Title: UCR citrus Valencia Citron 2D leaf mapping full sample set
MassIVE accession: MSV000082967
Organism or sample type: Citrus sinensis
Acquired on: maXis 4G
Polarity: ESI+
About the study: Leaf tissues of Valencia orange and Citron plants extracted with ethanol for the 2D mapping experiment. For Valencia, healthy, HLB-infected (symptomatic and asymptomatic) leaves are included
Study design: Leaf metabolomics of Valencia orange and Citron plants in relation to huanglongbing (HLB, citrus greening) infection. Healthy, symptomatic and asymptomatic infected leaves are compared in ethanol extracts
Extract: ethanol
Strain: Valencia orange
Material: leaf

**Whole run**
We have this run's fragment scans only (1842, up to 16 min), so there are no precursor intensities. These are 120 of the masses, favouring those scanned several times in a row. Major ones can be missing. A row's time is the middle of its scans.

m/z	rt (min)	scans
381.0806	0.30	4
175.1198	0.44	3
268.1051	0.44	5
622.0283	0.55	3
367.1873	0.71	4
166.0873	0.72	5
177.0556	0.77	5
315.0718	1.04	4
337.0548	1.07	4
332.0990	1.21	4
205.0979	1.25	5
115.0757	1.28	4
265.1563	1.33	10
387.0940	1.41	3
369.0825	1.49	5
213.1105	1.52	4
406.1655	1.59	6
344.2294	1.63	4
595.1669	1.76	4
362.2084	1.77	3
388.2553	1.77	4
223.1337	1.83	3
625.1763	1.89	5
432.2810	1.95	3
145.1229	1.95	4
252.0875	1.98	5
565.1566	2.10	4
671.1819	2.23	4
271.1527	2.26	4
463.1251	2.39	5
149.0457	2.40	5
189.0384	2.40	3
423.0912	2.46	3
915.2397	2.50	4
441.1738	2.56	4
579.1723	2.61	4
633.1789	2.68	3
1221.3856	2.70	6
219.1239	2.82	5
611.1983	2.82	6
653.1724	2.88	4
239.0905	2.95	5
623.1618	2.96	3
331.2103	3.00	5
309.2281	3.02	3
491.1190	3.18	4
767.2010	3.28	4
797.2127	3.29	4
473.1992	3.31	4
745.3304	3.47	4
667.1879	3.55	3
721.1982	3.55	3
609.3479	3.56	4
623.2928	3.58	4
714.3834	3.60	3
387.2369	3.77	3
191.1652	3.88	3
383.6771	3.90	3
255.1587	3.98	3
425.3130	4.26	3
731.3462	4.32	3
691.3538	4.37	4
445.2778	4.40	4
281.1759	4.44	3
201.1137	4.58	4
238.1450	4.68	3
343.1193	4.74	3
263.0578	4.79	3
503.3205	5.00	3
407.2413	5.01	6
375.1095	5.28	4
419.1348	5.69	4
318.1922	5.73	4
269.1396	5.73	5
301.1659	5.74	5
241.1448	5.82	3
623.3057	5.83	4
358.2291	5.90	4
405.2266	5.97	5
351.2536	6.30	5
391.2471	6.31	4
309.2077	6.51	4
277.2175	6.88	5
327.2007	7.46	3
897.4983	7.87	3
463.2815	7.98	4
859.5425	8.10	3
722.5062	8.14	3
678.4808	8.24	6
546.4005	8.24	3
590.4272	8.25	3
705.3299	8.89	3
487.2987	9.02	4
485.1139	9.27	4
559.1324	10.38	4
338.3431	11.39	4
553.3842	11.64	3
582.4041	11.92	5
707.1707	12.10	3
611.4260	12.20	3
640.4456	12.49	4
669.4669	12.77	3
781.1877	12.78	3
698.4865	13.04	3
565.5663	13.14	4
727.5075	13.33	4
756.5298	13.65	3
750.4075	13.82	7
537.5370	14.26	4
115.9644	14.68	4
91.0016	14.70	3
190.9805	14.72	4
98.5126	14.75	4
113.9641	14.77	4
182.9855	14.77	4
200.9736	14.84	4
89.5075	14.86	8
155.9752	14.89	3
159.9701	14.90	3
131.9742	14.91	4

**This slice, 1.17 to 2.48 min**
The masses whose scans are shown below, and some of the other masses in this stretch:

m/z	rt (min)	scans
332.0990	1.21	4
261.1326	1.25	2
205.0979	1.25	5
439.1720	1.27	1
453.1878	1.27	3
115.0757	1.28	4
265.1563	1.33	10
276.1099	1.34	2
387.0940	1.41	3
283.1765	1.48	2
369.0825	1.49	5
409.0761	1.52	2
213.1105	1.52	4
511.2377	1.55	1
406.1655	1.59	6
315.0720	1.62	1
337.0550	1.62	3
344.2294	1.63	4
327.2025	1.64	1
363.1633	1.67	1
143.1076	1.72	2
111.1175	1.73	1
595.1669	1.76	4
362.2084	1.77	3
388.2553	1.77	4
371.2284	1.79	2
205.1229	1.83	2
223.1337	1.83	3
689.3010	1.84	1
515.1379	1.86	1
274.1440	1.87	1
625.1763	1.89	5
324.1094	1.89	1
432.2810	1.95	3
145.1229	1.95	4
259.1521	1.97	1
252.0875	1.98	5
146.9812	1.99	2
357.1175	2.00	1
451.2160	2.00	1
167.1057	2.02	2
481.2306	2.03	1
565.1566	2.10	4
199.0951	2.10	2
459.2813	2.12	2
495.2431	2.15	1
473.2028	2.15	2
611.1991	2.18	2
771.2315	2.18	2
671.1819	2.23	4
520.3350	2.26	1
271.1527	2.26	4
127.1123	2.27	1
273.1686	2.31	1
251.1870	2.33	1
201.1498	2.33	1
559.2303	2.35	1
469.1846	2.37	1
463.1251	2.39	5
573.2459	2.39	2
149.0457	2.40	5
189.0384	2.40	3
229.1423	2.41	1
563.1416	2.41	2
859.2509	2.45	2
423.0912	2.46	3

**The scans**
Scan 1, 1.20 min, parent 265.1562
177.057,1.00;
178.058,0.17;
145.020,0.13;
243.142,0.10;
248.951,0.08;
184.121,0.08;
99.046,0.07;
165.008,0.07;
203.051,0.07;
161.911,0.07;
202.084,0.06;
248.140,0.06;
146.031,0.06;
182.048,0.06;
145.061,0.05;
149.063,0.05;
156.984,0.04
Ion C14H21N2O3+, likely [M+H]+ of C14H20N2O3; structure open. Some main peaks are unassigned, so the spectrum may be mixed.

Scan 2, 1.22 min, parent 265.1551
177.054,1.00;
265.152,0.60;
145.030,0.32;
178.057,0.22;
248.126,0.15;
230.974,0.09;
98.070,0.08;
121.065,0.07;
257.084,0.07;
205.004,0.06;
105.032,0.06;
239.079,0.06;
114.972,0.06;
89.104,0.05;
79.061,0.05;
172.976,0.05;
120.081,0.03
Formula: undetermined. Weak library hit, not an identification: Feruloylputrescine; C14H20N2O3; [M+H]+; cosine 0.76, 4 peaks.

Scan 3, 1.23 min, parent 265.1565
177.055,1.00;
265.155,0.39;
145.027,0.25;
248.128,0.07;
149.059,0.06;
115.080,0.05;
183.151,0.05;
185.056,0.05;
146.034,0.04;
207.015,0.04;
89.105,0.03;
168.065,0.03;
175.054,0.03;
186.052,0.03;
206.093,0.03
Tentatively Feruloylputrescine, COc1cc(C=CC(=O)NCCCCN)ccc1O or a related isomer (C14H20N2O3, [M+H]+). This scan alone may not settle the call. Confidence 0.69.
Peak assignments:
- 177.055 C10H9O3+ (C4H12N2 lost)
- 183.151 C10H19N2O+ (C4H2O2 lost)
- 248.128 C14H18NO3+ (NH3 lost)
- 265.155 C14H21N2O3+ (precursor)
Chance of each structure for C14H20N2O3 [M+H]+:
- Feruloylputrescine, COc1cc(C=CC(=O)NCCCCN)ccc1O: 0.39
- COc1ccc(C=CC(=O)NCCCCN)cc1O: 0.22
- none of these: 0.39

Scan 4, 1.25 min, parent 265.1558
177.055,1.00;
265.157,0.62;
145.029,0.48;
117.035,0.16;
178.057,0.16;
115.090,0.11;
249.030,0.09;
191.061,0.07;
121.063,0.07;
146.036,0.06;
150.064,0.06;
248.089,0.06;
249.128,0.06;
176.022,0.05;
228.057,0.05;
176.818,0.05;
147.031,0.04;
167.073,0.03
Likely Feruloylputrescine, COc1cc(C=CC(=O)NCCCCN)ccc1O (C14H20N2O3, [M+H]+). Confidence 0.74. Class: Cinnamic acids and derivatives. This scan alone may not settle the call.
Peak assignments:
- 117.035 C8H5O+ (C6H16N2O2 lost)
- 145.029 C9H5O2+
- 177.055 C10H9O3+ feruloyl acylium
- 265.157 C14H21N2O3+ (precursor)
Chance of each structure for C14H20N2O3 [M+H]+:
- Feruloylputrescine, COc1cc(C=CC(=O)NCCCCN)ccc1O: 0.74
- none of these: 0.26

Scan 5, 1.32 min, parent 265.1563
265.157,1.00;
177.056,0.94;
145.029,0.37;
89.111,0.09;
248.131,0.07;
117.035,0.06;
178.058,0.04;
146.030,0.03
Feruloylputrescine, COc1cc(C=CC(=O)NCCCCN)ccc1O; C14H20N2O3, [M+H]+. No standard was run. Confidence 0.96. Class: Cinnamic acids and derivatives.
Peak assignments:
- 117.035 C8H5O+ (C6H16N2O2 lost)
- 145.029 C9H5O2+
- 177.056 C10H9O3+ feruloyl acylium
- 265.157 C14H21N2O3+ (precursor)
Chance of each structure for C14H20N2O3 [M+H]+:
- Feruloylputrescine, COc1cc(C=CC(=O)NCCCCN)ccc1O: 0.96
- none of these: 0.04

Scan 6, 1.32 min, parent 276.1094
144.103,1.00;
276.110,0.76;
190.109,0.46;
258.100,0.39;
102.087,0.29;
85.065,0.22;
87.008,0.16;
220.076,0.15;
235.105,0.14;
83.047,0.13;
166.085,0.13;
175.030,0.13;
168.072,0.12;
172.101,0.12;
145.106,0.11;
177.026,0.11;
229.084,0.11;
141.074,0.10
Ion C11H18NO7+, likely [M+H]+ of C11H17NO7; structure open. Confidence 0.85. Class: Carboxylic acids and derivatives. This scan alone may not settle the call.
Peak assignments:
- 85.065 C5H9O+ (C6H9NO6 lost)
- 87.008 C3H3O3+ (C8H15NO4 lost)
- 144.103 C7H14NO2+ (C4H4O5 lost)
- 190.109 C8H16NO4+ (C3H2O3 lost)
- 258.100 C11H16NO6+ (H2O lost)
- 276.110 C11H18NO7+ (precursor)

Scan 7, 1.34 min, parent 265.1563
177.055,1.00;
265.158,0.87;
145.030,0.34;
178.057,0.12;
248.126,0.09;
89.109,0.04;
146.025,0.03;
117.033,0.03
Putatively Feruloylputrescine (C14H20N2O3, [M+H]+): COc1cc(C=CC(=O)NCCCCN)ccc1O. Class: Phenylpropanoids and polyketides / Cinnamic acids and derivatives.
Peak assignments:
- 89.109 C4H13N2+ from *NCCCCN
- 117.033 C8H5O+ (C6H16N2O2 lost)
- 145.030 C9H5O2+
- 177.055 C10H9O3+ feruloyl acylium
- 265.158 C14H21N2O3+ (precursor)

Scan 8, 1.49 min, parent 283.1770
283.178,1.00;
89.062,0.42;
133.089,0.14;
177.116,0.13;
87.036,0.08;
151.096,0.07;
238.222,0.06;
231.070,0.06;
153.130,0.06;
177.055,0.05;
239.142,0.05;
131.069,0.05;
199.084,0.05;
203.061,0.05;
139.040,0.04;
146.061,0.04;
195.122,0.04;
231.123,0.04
Ion C12H27O7+, likely [M+H]+ of C12H26O7; structure open.

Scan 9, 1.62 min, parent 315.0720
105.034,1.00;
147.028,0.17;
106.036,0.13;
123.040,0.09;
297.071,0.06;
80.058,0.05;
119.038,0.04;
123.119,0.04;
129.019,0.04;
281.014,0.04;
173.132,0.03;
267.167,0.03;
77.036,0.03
[M+H]+ of C13H14O9; best candidate, uncertain: 2-benzoyloxy-3,4,5-trihydroxyhexanedioic acid, O=C(OC(C(=O)O)C(O)C(O)C(O)C(=O)O)c1ccccc1. This scan alone may not settle the call. Confidence 0.59.
Peak assignments:
- 105.034 C7H5O+
Chance of each structure for C13H14O9 [M+H]+:
- 2-benzoyloxy-3,4,5-trihydroxyhexanedioic acid, O=C(OC(C(=O)O)C(O)C(O)C(O)C(=O)O)c1ccccc1: 0.59
- none of these: 0.41

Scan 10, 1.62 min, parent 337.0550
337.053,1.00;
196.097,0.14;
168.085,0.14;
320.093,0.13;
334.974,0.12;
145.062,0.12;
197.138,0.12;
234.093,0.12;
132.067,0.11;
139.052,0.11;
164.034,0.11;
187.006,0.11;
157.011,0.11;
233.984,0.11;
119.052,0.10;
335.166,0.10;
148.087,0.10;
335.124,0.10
Comes out with scan 9, and together they fit one molecule, C13H14O9, as [M+H]+ there and [M+Na]+ here. The ion is then C13H14NaO9+.

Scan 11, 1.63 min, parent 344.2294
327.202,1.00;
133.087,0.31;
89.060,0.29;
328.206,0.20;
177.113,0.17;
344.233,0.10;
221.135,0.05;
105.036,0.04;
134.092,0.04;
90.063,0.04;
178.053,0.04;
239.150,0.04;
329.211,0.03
heptaethylene glycol, OCCOCCOCCOCCOCCOCCOCCO; C14H30O8, [M+NH4]+. No standard was run. Confidence 0.95. Class: Organooxygen compounds.
Peak assignments:
- 89.060 C4H9O2+ from *CCOCCO
- 133.087 C6H13O3+ from *CCOCCOCCO
- 177.113 C8H17O4+ from *CCOCCOCCOCCO
- 327.202 C14H31O8+ (NH3 lost)
- 344.233 C14H34NO8+ (precursor)
Chance of each structure for C14H30O8 [M+NH4]+:
- heptaethylene glycol, OCCOCCOCCOCCOCCOCCOCCO: 0.95
- none of these: 0.05

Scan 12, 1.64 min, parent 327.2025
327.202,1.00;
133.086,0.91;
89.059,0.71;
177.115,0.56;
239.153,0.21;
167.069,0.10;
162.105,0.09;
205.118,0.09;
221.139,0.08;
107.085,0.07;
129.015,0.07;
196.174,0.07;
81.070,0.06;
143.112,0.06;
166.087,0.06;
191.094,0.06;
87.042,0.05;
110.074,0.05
Comes out with scan 11, and together they fit one molecule, C14H30O8, as [M+NH4]+ there and [M+H]+ here. heptaethylene glycol, OCCOCCOCCOCCOCCOCCOCCO; C14H30O8, [M+H]+. No standard was run. Confidence 0.97. Class: Organooxygen compounds.
Peak assignments:
- 81.070 C6H9+
- 89.059 C4H9O2+ from *CCOCCO
- 107.085 C8H11+
- 133.086 C6H13O3+ from *CCOCCOCCO
- 221.139 C10H21O5+ from *CCOCCOCCOCCOCCO
- 327.202 C14H31O8+ (precursor)
Chance of each structure for C14H30O8 [M+H]+:
- heptaethylene glycol, OCCOCCOCCOCCOCCOCCOCCO: 0.97
- none of these: 0.03

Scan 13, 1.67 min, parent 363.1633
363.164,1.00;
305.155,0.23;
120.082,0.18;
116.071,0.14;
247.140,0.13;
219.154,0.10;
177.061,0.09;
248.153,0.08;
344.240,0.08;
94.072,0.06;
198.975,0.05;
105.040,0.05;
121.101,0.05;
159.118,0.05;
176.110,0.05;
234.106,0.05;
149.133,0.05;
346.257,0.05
Formula: undetermined. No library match.

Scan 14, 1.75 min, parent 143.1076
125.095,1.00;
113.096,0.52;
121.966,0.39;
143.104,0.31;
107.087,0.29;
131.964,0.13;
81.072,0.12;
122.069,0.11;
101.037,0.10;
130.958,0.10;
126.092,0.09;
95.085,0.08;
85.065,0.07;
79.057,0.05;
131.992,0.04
Ion formula C8H15O2+; adduct and structure open. This scan alone may not settle the call.

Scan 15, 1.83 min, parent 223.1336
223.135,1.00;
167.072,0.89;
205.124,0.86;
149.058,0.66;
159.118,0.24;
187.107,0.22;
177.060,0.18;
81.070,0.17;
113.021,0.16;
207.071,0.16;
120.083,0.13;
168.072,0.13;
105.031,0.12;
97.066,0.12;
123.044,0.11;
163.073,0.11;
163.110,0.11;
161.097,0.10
Ion formula C13H19O3+; adduct and structure open. Confidence 0.99.
Peak assignments:
- 81.070 C6H9+ (C7H10O3 lost)
- 97.066 C6H9O+ (C7H10O2 lost)
- 123.044 C7H7O2+ (C6H12O lost)
- 159.118 C12H15+ (CH2O2 + H2O lost)
- 161.097 C11H13O+ (C2H6O2 lost)
- 167.072 C9H11O3+ (C4H8 lost)
- 205.124 C13H17O2+ (H2O lost)
- 223.135 C13H19O3+ (precursor)

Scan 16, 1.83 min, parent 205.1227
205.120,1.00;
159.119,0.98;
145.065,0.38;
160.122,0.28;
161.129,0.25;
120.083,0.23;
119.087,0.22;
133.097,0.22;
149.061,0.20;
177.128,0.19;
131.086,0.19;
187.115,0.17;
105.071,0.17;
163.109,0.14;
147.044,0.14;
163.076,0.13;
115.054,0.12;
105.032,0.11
Losses from the precursor: CO to 177.128, C3H6 to 163.076, C4H8 to 149.061. Formula: undetermined. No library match.

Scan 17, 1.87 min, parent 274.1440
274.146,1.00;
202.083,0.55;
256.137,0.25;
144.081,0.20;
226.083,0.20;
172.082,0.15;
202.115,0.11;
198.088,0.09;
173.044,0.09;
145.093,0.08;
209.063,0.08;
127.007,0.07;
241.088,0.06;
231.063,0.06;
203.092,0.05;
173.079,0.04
Ion formula probably C16H20NO3+. This scan alone may not settle the call.

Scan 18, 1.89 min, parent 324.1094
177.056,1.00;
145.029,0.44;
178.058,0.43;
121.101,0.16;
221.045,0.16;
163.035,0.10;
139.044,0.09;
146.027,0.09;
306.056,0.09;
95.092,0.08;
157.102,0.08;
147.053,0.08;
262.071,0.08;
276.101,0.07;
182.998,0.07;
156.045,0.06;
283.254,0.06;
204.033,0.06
Ion formula probably C15H18NO7+. Confidence 0.53.
Peak assignments:
- 121.101 C9H13+
- 145.029 C9H5O2+ (C6H13NO5 lost)
- 156.045 C10H6NO+ (C5H12O6 lost)
- 157.102 C12H13+ (C3H5NO7 lost)
- 177.056 C10H9O3+ (C5H9NO4 lost)
- 221.045 C11H9O5+ (C4H9NO2 lost)
- 262.071 C13H12NO5+ (C2H6O2 lost)

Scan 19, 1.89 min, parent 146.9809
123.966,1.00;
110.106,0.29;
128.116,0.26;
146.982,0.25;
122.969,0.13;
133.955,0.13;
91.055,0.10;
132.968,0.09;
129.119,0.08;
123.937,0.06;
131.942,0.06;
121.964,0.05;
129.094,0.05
Reads as inorganic or metal-containing ion. Confidence 0.80.

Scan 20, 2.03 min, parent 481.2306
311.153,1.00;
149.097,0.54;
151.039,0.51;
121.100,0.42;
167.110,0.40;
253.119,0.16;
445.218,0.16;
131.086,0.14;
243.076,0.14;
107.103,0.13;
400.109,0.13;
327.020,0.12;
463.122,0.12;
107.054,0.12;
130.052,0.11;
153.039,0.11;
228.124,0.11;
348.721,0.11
Formula: undetermined. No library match.

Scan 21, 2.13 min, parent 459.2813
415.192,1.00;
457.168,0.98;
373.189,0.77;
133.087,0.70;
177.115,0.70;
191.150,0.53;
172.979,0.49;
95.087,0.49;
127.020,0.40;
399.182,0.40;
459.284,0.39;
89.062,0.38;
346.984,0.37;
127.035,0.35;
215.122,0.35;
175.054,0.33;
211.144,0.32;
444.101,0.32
Ion formula probably C20H43O11+. This scan alone may not settle the call. Some main peaks are unassigned, so the spectrum may be mixed.

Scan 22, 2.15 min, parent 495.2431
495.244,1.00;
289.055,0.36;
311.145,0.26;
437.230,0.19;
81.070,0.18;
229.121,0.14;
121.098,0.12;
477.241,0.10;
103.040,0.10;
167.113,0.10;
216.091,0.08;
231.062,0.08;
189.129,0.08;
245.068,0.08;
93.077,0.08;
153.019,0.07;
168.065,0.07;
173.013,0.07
Formula: undetermined. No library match.

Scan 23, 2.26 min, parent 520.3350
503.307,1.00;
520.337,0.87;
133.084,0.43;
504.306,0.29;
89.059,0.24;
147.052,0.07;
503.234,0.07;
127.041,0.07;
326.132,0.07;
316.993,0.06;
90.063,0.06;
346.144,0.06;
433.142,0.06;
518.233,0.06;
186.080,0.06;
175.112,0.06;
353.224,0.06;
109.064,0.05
Ion formula probably C22H50NO12+. Confidence 0.59.
Peak assignments:
- 89.059 C4H9O2+
- 109.064 C7H9O+
- 175.112 C12H15O+
- 503.307 C22H47O12+ (NH3 lost)
- 504.306 C21H46NO12+ (CH4 lost)
- 520.337 C22H50NO12+ (precursor)

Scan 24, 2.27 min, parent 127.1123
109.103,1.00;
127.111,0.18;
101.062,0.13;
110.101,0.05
Ion formula probably C8H15O+. This scan alone may not settle the call.

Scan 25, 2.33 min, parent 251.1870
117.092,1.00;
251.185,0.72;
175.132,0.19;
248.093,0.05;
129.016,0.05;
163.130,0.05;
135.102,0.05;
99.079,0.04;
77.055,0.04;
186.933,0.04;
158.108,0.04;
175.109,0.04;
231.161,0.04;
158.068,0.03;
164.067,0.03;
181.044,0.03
Ion C12H27O5+, likely [M+H]+ of C12H26O5; structure open. This scan alone may not settle the call. Confidence 0.85.
Peak assignments:
- 117.092 C6H13O2+ (C6H14O3 lost)
- 135.102 C6H15O3+ (C6H12O2 lost)
- 251.185 C12H27O5+ (precursor)
Chance of each structure for C12H26O5 [M+H]+:
- 2,2'-(Oxydimethanediyl)bis(2-ethylpropane-1,3-diol), CCC(CO)(CO)COCC(CC)(CO)CO: 0.31
- none of these: 0.69

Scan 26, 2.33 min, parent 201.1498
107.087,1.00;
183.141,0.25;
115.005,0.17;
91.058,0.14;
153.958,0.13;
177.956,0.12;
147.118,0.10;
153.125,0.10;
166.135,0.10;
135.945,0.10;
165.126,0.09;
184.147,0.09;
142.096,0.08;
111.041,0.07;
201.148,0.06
Ion formula probably C11H21O3+. Confidence 0.65.
Peak assignments:
- 107.087 C8H11+
- 147.118 C11H15+ (3 H2O lost)
- 201.148 C11H21O3+ (precursor)

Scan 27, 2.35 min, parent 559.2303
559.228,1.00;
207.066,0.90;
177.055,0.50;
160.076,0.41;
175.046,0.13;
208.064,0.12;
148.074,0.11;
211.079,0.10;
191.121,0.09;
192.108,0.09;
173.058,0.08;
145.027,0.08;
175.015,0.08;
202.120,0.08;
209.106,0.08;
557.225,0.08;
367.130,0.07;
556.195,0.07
Ion C28H35N2O10+, likely [M+H]+ of C28H34N2O10; structure open. This scan alone may not settle the call. Confidence 0.75.
Peak assignments:
- 160.076 C10H10NO+
- 177.055 C10H9O3+
- 207.066 C11H11O4+
- 208.064 C13H8N2O+•
- 367.130 C20H19N2O5+ (C8H16O5 lost)
- 559.228 C28H35N2O10+ (precursor)
Chance of each structure for C28H34N2O10 [M+H]+:
- CNCCc1c[nH]c2ccc(OC3OC(COC(=O)C=Cc4cc(OC)c(O)c(OC)c4)C(O)C(O)C3O)cc12 (in silico): 0.12
- none of these: 0.88

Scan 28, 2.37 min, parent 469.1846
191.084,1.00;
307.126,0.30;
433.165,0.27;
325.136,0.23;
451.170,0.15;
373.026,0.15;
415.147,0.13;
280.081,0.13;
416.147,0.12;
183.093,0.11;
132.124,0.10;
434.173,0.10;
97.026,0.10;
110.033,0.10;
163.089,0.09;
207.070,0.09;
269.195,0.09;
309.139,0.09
Losses from the precursor: 2 H2O to 433.165. Formula: undetermined. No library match.

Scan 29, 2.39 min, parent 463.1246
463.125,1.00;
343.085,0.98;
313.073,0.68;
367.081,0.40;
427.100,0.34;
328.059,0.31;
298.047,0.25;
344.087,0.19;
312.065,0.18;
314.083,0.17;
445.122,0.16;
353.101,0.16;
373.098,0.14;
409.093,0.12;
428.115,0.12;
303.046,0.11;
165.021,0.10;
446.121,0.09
Ion formula C22H23O11+; adduct and structure open. Confidence 1.00. Class: Flavonoids.
Peak assignments:
- 298.047 C16H10O6+•
- 312.065 C17H12O6+•
- 313.073 C17H13O6+ (C5H10O5 lost)
- 328.059 C17H12O7+•
- 343.085 C18H15O7+ (C4H8O4 lost)
- 353.101 C20H17O6+ (C2H6O5 lost)
- 367.081 C20H15O7+
- 409.093 C22H17O8+ (3 H2O lost)
- 428.115 C22H20O9+•
- 463.125 C22H23O11+ (precursor)

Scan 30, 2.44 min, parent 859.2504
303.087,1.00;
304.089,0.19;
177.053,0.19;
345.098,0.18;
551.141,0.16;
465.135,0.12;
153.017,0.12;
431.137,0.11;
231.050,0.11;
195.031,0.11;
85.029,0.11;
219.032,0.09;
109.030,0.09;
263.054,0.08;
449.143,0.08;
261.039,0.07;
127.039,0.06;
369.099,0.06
Ion C37H47O23+, likely [M+H]+ of C37H46O23; structure open. Confidence 0.91. Class: Flavonoids.
Peak assignments:
- 85.029 C4H5O2+
- 109.030 C6H5O2+
- 127.039 C6H7O3+
- 231.050 C9H11O7+
- 261.039 C13H9O6+
- 303.087 C16H15O6+
- 345.098 C18H17O7+
- 369.099 C20H17O7+
- 431.137 C22H23O9+
- 449.143 C29H21O5+
- 465.135 C29H21O6+
- 551.141 C25H27O14+

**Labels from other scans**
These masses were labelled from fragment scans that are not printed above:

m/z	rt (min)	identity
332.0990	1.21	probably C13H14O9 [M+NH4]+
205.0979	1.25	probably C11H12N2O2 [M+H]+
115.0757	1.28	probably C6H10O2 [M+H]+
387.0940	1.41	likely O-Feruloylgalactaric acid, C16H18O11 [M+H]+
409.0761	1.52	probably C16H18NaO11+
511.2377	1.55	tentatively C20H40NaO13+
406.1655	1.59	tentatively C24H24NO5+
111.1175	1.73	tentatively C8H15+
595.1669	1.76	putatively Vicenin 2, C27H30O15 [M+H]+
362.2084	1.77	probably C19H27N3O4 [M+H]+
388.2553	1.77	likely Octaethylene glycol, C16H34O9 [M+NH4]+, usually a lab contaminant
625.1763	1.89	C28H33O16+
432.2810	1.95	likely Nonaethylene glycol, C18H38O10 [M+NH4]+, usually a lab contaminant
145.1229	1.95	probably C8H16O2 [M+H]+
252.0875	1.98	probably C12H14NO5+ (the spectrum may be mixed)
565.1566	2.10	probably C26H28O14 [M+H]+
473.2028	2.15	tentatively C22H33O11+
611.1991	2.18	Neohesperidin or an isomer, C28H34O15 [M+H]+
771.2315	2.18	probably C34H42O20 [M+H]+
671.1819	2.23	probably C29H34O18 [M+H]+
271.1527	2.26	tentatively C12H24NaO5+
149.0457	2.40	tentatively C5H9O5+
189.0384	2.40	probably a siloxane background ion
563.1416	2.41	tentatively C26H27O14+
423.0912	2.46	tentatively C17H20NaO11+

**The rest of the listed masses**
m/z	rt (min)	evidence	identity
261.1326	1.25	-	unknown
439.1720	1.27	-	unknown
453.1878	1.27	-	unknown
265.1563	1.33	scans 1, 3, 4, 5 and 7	likely Feruloylputrescine, C14H20N2O3 [M+H]+
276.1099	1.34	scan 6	probably C11H17NO7 [M+H]+
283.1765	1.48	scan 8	probably C12H26O7 [M+H]+
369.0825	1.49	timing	probably [M+H-H2O]+ of the molecule that gives 387.0940 (likely O-Feruloylgalactaric acid)
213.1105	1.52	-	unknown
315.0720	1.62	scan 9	tentatively 2-benzoyloxy-3,4,5-trihydroxyhexanedioic acid, C13H14O9 [M+H]+
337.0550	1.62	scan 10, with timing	probably [M+Na]+ of the molecule that gives 315.0720 (C13H14O9)
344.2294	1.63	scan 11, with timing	probably [M+NH4]+ of the molecule that gives 327.2025 (heptaethylene glycol), usually a lab contaminant
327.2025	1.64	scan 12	heptaethylene glycol, C14H30O8 [M+H]+, usually a lab contaminant
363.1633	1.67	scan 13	unknown
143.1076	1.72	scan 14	probably C8H15O2+
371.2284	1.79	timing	probably [M+H]+ of the molecule that gives 388.2553 (likely Octaethylene glycol), usually a lab contaminant
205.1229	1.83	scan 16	unknown
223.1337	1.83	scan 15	C13H19O3+
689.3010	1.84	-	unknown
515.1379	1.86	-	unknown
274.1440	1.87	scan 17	tentatively C16H20NO3+
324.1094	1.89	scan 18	tentatively C15H18NO7+
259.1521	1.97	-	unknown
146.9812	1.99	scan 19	probably an inorganic or metal-containing ion
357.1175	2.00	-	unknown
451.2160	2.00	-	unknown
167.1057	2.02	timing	probably [M+Na]+ of the molecule that gives 145.1229 (C8H16O2)
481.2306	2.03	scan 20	unknown
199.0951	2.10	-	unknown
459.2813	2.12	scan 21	tentatively C20H43O11+ (the spectrum may be mixed)
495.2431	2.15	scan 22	unknown
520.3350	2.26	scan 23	tentatively C22H50NO12+
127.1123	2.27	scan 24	tentatively C8H15O+
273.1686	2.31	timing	probably [M+Na]+ of the molecule that gives 251.1870 (C12H26O5)
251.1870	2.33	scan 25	probably C12H26O5 [M+H]+
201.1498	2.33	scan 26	tentatively C11H21O3+
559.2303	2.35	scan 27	probably C28H34N2O10 [M+H]+
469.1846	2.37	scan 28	unknown
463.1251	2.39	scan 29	C22H23O11+
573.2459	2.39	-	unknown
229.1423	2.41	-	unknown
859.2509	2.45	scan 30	probably C37H46O23 [M+H]+

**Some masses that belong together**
- At 1.41 min, 2 masses probably come from one molecule, likely O-Feruloylgalactaric acid (C16H18O11): 387.0940 [M+H]+ and 369.0825 [M+H-H2O]+.
- At 1.62 min, 2 masses probably come from one molecule, tentatively 2-benzoyloxy-3,4,5-trihydroxyhexanedioic acid (C13H14O9): 315.0720 [M+H]+ and 337.0550 [M+Na]+.
- At 1.64 min, 2 masses probably come from one molecule, heptaethylene glycol (C14H30O8), usually a lab contaminant: 327.2025 [M+H]+ and 344.2294 [M+NH4]+.
- At 1.77 min, 2 masses probably come from one molecule, likely Octaethylene glycol (C16H34O9), usually a lab contaminant: 388.2553 [M+NH4]+ and 371.2284 [M+H]+.
- At 1.95 min, 2 masses probably come from one molecule, C8H16O2: 145.1229 [M+H]+ and 167.1057 [M+Na]+.
- At 2.33 min, 2 masses probably come from one molecule, C12H26O5: 251.1870 [M+H]+ and 273.1686 [M+Na]+.